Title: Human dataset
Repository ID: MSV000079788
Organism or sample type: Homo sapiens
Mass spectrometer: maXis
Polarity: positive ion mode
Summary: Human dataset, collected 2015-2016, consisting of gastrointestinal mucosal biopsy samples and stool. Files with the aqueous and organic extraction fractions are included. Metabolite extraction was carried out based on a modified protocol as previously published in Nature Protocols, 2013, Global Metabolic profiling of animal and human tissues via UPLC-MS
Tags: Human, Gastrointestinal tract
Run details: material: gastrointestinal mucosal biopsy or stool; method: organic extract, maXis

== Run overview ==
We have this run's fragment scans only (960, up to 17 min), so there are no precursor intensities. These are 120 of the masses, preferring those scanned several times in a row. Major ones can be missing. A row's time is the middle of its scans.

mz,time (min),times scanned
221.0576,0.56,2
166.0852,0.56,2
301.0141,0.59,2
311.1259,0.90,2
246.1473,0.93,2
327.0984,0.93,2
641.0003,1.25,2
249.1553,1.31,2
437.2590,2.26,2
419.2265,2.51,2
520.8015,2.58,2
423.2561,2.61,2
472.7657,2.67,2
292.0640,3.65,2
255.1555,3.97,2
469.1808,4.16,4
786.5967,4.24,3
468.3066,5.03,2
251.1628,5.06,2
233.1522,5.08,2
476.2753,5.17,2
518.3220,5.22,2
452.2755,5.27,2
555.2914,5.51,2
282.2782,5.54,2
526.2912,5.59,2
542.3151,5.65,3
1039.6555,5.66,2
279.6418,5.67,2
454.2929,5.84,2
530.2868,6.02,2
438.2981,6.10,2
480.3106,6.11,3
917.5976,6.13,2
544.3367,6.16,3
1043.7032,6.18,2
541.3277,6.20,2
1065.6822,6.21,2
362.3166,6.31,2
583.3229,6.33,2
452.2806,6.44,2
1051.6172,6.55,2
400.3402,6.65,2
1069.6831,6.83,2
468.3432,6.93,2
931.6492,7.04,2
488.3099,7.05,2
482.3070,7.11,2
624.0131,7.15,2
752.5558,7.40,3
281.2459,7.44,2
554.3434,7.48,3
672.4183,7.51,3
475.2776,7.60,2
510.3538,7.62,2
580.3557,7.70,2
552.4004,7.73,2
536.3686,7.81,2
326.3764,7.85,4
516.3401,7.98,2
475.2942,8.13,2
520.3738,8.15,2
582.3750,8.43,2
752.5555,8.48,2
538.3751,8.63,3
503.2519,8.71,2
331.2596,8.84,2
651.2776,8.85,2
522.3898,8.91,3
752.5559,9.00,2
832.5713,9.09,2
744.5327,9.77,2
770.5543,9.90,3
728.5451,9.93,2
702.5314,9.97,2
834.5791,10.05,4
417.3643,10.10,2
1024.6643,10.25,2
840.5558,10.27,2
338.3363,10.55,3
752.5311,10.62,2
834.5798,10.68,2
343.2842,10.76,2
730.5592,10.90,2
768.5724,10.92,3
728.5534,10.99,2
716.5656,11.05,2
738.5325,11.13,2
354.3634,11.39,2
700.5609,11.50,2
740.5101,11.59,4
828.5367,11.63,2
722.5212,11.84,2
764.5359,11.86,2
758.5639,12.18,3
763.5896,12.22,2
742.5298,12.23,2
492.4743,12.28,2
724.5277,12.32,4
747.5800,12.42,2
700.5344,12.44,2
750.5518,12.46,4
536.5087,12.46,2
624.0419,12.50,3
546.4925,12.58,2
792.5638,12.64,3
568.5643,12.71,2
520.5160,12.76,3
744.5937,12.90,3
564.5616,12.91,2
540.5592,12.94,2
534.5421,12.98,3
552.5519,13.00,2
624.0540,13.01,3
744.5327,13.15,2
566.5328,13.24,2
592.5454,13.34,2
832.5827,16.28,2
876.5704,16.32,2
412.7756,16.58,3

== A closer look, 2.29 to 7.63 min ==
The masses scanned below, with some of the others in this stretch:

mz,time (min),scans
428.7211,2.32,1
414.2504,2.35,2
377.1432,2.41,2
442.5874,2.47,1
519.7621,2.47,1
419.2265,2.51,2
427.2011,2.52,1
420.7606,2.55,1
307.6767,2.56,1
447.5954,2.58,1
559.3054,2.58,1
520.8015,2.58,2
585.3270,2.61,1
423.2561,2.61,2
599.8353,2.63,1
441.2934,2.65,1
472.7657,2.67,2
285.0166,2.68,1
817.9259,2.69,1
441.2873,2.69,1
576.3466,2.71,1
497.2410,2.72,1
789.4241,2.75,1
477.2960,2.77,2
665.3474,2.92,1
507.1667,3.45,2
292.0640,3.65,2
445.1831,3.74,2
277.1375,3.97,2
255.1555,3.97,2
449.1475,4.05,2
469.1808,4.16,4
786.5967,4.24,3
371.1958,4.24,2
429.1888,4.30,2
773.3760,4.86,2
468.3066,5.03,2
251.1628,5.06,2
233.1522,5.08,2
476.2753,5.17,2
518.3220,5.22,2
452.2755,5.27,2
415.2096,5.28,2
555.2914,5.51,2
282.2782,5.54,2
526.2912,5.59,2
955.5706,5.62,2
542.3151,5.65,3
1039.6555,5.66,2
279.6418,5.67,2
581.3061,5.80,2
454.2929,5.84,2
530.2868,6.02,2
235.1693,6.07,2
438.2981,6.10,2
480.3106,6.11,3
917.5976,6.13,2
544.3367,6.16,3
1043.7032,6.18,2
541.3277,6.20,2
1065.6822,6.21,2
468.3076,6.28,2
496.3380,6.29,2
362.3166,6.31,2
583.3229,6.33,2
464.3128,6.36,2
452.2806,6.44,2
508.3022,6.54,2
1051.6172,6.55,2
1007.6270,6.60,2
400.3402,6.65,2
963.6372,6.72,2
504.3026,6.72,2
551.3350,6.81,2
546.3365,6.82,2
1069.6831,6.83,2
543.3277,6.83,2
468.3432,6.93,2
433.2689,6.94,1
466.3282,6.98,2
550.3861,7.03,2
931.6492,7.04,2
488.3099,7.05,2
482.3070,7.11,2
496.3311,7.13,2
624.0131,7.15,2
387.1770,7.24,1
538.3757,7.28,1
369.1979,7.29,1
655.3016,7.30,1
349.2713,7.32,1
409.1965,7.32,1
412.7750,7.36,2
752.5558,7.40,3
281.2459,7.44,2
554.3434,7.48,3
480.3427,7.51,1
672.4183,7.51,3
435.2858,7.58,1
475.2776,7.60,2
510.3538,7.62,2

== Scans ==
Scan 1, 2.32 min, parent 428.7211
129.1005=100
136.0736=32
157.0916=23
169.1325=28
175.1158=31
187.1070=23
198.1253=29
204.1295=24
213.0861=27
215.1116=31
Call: No formula scored well. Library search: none.

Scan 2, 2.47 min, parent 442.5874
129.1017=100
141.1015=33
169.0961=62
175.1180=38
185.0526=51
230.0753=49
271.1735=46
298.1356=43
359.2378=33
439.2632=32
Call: No formula scored well. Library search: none.

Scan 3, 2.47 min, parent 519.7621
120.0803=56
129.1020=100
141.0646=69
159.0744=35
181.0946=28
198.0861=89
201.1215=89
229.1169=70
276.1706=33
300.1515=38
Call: By mass alone: 141.0646 C6H9N2O2+, 120.0803 C8H10N+. No formula scored well. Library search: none.

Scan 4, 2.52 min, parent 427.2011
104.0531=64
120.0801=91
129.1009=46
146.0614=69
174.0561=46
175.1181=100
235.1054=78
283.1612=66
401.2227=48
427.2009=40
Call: Ion formula probably C27H27N2O3+.

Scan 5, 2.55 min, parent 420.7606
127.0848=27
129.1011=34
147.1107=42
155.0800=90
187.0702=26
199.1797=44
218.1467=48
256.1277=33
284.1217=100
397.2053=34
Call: No formula scored well. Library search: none.

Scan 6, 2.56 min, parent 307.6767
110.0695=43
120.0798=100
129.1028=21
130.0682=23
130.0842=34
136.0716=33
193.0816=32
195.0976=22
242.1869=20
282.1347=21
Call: No formula scored well. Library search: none.

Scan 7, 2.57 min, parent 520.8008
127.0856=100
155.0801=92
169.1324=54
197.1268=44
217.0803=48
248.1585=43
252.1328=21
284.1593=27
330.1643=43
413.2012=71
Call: No formula scored well. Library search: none.

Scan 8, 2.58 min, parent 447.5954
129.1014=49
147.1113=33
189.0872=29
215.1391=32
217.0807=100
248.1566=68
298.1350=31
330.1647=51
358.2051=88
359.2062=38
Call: By mass alone: 147.1113 C6H15N2O2+. No formula scored well. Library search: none.

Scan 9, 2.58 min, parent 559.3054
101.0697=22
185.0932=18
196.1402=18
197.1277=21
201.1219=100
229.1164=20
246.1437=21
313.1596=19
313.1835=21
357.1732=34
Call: Ion formula probably C24H43N6O9+. This scan alone may not settle the call. (p = 0.72).
Annotated peaks: m/z 246.1437 C10H20N3O4+; m/z 229.1164 C10H17N2O4+; m/z 201.1219 C9H17N2O3+; m/z 197.1277 C10H17N2O2+; m/z 196.1402 C5H18N5O3+; m/z 185.0932 C11H11N3+•; m/z 101.0697 C4H9N2O+

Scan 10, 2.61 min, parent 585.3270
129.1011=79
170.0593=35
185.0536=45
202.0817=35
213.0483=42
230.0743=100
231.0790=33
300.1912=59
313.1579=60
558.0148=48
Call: No formula scored well. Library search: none.

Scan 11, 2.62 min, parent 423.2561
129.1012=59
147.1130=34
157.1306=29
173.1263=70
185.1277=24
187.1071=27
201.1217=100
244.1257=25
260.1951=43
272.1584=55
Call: No formula scored well. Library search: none.

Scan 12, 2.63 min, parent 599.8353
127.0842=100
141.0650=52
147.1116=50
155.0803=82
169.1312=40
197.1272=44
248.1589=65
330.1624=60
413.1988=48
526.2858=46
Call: By mass alone: 147.1116 C6H15N2O2+, 141.0650 C6H9N2O2+. No formula scored well. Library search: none.

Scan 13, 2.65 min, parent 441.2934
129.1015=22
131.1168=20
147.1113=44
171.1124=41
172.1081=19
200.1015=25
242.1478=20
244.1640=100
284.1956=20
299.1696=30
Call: By mass alone: 147.1113 C6H15N2O2+. No formula scored well. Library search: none.

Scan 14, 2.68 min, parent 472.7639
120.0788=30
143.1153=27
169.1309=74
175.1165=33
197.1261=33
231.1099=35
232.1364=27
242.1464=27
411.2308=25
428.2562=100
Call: No formula scored well. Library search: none.

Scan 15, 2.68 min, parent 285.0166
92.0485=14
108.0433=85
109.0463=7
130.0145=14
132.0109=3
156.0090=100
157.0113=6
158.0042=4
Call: Tentative formulas, best first: C10H9N2O6S+ 0.72. The first would be C10H8N2O6S as [M+H]+. Under C10H9N2O6S+: fragments: 108.0433 C6H6NO+, 92.0485 C6H6N+. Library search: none.

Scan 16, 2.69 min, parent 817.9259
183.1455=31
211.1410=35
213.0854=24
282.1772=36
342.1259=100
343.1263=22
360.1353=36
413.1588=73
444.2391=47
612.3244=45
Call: No formula scored well. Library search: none.

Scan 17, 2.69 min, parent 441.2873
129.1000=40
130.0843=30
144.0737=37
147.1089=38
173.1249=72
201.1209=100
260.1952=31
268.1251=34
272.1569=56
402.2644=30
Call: No formula scored well. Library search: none.

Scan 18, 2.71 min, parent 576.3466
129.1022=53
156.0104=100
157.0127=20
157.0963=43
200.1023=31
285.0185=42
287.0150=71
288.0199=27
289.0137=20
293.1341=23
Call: By mass alone: 129.1022 C6H13N2O+. No formula scored well. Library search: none.

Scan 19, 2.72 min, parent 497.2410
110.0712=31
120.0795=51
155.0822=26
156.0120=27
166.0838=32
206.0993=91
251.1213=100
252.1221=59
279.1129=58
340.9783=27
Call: No formula scored well. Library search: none.

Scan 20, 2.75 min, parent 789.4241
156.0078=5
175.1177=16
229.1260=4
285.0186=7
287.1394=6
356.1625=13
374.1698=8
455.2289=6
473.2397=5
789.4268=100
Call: No formula scored well. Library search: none.

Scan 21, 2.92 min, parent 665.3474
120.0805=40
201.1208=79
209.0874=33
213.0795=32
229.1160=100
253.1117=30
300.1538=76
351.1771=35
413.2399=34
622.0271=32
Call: Ion formula probably C31H49N6O10+. (p = 0.51).
Possible structures for C31H48N6O10 [M+H]+ (probability): CC(N)C(=O)NC(CCC(=O)O)C(=O)NC(C(=O)NC(C(=O)NC(Cc1ccccc1)C(=O)NC(C(=O)O)C(C)O)C(C)C)C(C)C (6%); CC(C)CC(NC(=O)C(N)CC(=O)O)C(=O)NC(C)C(=O)NC(CC(C)C)C(=O)NC(Cc1ccccc1)C(=O)NC(CO)C(=O)O (in silico) (6%); CC(C)CC(NC(=O)C(Cc1ccccc1)NC(=O)C(C)NC(=O)C(NC(=O)C(N)C(C)C)C(C)O)C(=O)NC(CC(=O)O)C(=O)O (3%); not listed (85%)
Annotated peaks: m/z 300.1538 C13H22N3O5+; m/z 253.1117 C7H17N4O6+; m/z 209.0874 C5H13N4O5+; m/z 120.0805 C8H10N+

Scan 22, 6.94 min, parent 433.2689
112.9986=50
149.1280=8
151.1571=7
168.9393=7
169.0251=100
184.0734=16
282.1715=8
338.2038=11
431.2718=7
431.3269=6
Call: Ion formula probably C22H42O6P+. This scan alone may not settle the call. (p = 0.78).
Possible structures for C22H41O6P [M+H]+ (probability): CCCCCCCCC=CCCCCCCCC(=O)OCC1COP(=O)(OC)O1 (11%); not listed (89%)
Annotated peaks: m/z 169.0251 C4H10O5P+; m/z 112.9986 CH6O4P+

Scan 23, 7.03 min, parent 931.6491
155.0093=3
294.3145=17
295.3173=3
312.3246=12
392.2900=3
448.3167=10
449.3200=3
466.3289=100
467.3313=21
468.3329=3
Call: Ion formula probably C46H97N2O12P2+. (p = 0.80).
Annotated peaks: m/z 312.3246 C20H42NO+; m/z 294.3145 C20H40N+

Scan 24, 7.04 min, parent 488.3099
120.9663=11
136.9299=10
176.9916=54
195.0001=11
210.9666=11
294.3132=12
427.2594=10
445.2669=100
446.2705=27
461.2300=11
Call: A weak lead: LPE O-18:1, C23H48NO6P, [M+Na]+. (p = 0.62).
Annotated peaks: m/z 445.2669 C21H43NaO6P+; m/z 427.2594 C21H41NaO5P+; m/z 294.3132 C20H40N+; m/z 176.9916 C3H7NaO5P+

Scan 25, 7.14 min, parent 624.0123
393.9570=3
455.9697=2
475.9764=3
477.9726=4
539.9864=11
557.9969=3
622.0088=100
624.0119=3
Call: Reads as inorganic or metal-containing ion. (p = 0.80)

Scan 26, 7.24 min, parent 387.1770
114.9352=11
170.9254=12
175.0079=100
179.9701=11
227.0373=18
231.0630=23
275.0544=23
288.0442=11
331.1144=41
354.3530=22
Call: Ion formula probably C20H28NaO6+. Much of the strong signal is not assigned to this ion.

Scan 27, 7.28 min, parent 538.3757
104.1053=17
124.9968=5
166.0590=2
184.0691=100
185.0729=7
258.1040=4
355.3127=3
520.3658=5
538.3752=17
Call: Ion formula probably C27H55NO7P+. What was isolated is the M+2 isotope of that ion.

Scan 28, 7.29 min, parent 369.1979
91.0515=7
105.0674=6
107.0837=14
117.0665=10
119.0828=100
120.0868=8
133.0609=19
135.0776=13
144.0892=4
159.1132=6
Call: Ion formula probably C22H26FN2O2+. This scan alone may not settle the call.

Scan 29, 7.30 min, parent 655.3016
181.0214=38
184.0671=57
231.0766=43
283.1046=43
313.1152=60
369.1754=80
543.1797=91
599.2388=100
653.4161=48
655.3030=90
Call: Neutral losses: C4H8 to 599.2388. No formula scored well. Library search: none.

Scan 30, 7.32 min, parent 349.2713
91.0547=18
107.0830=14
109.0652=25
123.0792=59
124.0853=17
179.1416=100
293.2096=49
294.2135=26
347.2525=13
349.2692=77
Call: Ion formula probably C22H37O3+. (p = 0.56).
Possible structures for C22H36O3 [M+H]+ (probability): CCCC=Cc1oc(CCCCCCCCCCC(=O)O)c(C)c1C (15%); 12,15-Epoxy-13,14-dimethyleicosa-10,12,14-trienoic acid, CCCCCc1oc(C=CCCCCCCCCC(=O)O)c(C)c1C (7%); not listed (78%)
Annotated peaks: m/z 349.2692 C22H37O3+ precursor; m/z 293.2096 C18H29O3+; m/z 179.1416 C12H19O+; m/z 123.0792 C8H11O+; m/z 109.0652 C7H9O+; m/z 91.0547 C7H7+

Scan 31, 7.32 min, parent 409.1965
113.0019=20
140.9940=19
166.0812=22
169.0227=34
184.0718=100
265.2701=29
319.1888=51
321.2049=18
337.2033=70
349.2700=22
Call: By mass alone: 169.0227 C6H5N2O4+. No formula scored well. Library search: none.

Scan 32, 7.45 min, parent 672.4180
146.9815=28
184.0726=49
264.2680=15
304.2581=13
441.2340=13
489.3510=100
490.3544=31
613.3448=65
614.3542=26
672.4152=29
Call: Probably PC 25:1;O, C33H64NO9P, as [M+Na]+. (p = 0.79).
Annotated peaks: m/z 672.4152 C33H64NNaO9P+ precursor; m/z 613.3448 C30H55NaO9P+; m/z 489.3510 C28H50NaO5+; m/z 441.2340 C21H39NaO6P+; m/z 304.2581 C18H35NNaO+; m/z 264.2680 C18H34N+; m/z 146.9815 C2H5NaO4P+

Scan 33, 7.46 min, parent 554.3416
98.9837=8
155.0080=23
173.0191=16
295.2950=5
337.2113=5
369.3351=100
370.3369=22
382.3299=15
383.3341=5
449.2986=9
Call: Probably LPS 20:0, C26H52NO9P, as [M+H]+. (p = 0.75).
Annotated peaks: m/z 449.2986 C23H46O6P+; m/z 382.3299 C23H44NO3+; m/z 369.3351 C23H45O3+; m/z 337.2113 C16H34O5P+; m/z 173.0191 C3H10O6P+; m/z 98.9837 H4O4P+

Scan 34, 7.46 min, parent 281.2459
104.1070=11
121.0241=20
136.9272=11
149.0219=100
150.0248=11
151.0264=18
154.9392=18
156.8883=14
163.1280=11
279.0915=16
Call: Ion formula probably C18H33O2+. This scan alone may not settle the call. Much of the strong signal is not assigned to this ion.

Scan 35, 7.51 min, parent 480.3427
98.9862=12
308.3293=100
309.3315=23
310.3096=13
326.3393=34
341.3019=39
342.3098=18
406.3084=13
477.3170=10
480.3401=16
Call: A weak lead: LPE O-19:1, C24H50NO6P, [M+H]+. This scan alone may not settle the call. (p = 0.55).
Annotated peaks: m/z 480.3401 C24H51NO6P+ precursor; m/z 406.3084 C21H45NO4P+; m/z 341.3019 C21H41O3+; m/z 326.3393 C21H44NO+; m/z 310.3096 C20H40NO+; m/z 308.3293 C21H42N+

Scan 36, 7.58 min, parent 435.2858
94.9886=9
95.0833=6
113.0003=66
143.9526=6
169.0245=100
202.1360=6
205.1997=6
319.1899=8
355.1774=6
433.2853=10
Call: Ion formula probably C22H44O6P+. (p = 0.54).
Possible structures (probability): (4-octadecanoyloxy-3-oxobutyl)phosphonic acid, CCCCCCCCCCCCCCCCCC(=O)OCC(=O)CCP(=O)(O)O as [M+H]+ (8%); CCCCCCCCCCCCCCCCCC(=O)OCC(O)COP(=O)(O)OC as [M+H-H2O]+ (6%); CCC(=O)CCCCCCCCCCCCCCCOC1CP(=O)(O)OCC1O as [M+H]+ (3%); not listed (83%)
Annotated peaks: m/z 169.0245 C4H10O5P+; m/z 113.0003 CH6O4P+; m/z 94.9886 CH4O3P+

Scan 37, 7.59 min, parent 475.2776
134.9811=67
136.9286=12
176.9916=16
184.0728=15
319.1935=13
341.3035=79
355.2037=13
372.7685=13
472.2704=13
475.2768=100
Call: C22H45NaO7P+; most likely C22H45O7P as [M+Na]+. No structure assigned. (p = 0.74). Class: Glycerophospholipids.
Possible structures for C22H45O7P [M+Na]+ (probability): CCCCCCCCCCCCCCCCCC(=O)OCC(O)COP(=O)(O)OC (40%); not listed (60%)
Annotated peaks: m/z 475.2768 C22H45NaO7P+ precursor; m/z 355.2037 C19H32O4P+; m/z 341.3035 C21H41O3+; m/z 176.9916 C3H7NaO5P+; m/z 134.9811 CH5NaO4P+

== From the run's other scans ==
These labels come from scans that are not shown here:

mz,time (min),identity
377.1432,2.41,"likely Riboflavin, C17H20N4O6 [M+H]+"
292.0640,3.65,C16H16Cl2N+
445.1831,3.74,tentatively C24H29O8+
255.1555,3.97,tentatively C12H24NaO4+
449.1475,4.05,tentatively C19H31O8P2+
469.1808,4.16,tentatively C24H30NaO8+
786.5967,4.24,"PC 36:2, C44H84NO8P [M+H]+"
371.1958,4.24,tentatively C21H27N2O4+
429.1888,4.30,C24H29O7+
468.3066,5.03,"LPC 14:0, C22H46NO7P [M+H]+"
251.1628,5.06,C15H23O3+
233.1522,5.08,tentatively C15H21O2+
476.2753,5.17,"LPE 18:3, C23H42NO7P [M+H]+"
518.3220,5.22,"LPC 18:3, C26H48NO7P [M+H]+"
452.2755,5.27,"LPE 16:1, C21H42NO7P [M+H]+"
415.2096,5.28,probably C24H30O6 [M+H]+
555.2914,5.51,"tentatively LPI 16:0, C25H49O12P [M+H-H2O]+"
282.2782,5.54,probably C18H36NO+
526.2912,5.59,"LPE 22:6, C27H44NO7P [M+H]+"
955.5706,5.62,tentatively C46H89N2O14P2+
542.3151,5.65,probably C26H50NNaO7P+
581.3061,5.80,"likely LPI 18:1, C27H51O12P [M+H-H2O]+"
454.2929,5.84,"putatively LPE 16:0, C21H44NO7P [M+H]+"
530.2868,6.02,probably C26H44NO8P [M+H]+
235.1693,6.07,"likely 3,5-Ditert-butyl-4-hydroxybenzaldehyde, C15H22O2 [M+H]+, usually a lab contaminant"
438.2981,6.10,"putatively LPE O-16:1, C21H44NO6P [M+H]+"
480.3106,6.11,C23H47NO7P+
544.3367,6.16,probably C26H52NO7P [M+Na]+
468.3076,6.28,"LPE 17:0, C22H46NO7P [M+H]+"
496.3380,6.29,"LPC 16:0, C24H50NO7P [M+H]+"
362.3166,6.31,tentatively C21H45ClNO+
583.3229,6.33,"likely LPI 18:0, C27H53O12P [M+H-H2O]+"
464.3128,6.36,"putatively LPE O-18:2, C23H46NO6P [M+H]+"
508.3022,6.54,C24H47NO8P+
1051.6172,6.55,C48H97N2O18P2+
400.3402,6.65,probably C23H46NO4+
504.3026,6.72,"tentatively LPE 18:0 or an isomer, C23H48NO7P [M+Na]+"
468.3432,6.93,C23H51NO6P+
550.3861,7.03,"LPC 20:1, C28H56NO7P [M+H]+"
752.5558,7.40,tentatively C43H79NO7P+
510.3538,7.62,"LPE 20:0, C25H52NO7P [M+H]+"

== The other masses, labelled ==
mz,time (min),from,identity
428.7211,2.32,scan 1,not assigned
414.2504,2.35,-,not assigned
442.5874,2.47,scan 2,not assigned
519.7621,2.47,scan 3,not assigned
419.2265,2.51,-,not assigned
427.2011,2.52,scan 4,tentatively C27H27N2O3+
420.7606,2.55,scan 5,not assigned
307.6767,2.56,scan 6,not assigned
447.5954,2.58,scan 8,not assigned
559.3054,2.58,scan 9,tentatively C24H43N6O9+
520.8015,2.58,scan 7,not assigned
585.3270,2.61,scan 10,not assigned
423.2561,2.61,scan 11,not assigned
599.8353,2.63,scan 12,not assigned
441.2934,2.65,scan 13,not assigned
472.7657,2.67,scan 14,not assigned
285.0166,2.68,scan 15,not assigned
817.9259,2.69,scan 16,not assigned
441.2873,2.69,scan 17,not assigned
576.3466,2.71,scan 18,not assigned
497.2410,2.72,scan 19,not assigned
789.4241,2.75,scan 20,not assigned
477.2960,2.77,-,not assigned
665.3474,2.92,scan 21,tentatively C31H49N6O10+
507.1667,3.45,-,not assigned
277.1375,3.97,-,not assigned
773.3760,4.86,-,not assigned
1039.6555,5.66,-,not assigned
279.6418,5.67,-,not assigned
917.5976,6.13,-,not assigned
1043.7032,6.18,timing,probably [2M+H]+ of the molecule that gives 544.3367 (C26H52NO7P)
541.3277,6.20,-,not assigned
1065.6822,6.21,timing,probably [2M+Na]+ of the molecule that gives 544.3367 (C26H52NO7P)
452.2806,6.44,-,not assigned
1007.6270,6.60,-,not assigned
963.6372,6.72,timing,probably [2M+H]+ of the molecule that gives 504.3026 (tentatively LPE 18:0 or an isomer)
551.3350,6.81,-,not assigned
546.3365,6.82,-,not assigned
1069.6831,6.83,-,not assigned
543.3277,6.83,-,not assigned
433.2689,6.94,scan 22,tentatively C22H42O6P+
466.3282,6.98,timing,probably [M+H]+ of the molecule that gives 488.3099 (tentatively LPE O-18:1)
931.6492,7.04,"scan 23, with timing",probably [2M+H]+ of the molecule that gives 488.3099 (tentatively LPE O-18:1)
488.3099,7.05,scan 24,"tentatively LPE O-18:1, C23H48NO6P [M+Na]+"
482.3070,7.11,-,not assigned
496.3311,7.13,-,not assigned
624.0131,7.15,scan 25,probably an inorganic or metal-containing ion
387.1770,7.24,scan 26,tentatively C20H28NaO6+ (the spectrum may be mixed)
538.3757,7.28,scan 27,perhaps an isotope peak of C27H55NO7P+
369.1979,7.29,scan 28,tentatively C22H26FN2O2+
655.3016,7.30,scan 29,not assigned
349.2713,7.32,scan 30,tentatively C22H37O3+
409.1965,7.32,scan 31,not assigned
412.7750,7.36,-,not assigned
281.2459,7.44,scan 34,tentatively C18H33O2+ (the spectrum may be mixed)
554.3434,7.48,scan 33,"likely LPS 20:0, C26H52NO9P [M+H]+"
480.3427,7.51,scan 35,"tentatively LPE O-19:1, C24H50NO6P [M+H]+"
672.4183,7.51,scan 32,"likely PC 25:1;O, C33H64NO9P [M+Na]+"
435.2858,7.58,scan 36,tentatively C22H44O6P+
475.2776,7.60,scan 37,probably C22H45O7P [M+Na]+

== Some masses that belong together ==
- At 6.16 min, 3 masses probably come from one molecule, C26H52NO7P: 544.3367 [M+Na]+, 1043.7032 [2M+H]+ and 1065.6822 [2M+Na]+.
- At 6.72 min, 2 masses probably come from one molecule, tentatively LPE 18:0 or an isomer (C23H48NO7P): 504.3026 [M+Na]+ and 963.6372 [2M+H]+.
- At 7.05 min, 3 masses probably come from one molecule, tentatively LPE O-18:1 (C23H48NO6P): 488.3099 [M+Na]+, 466.3282 [M+H]+ and 931.6492 [2M+H]+.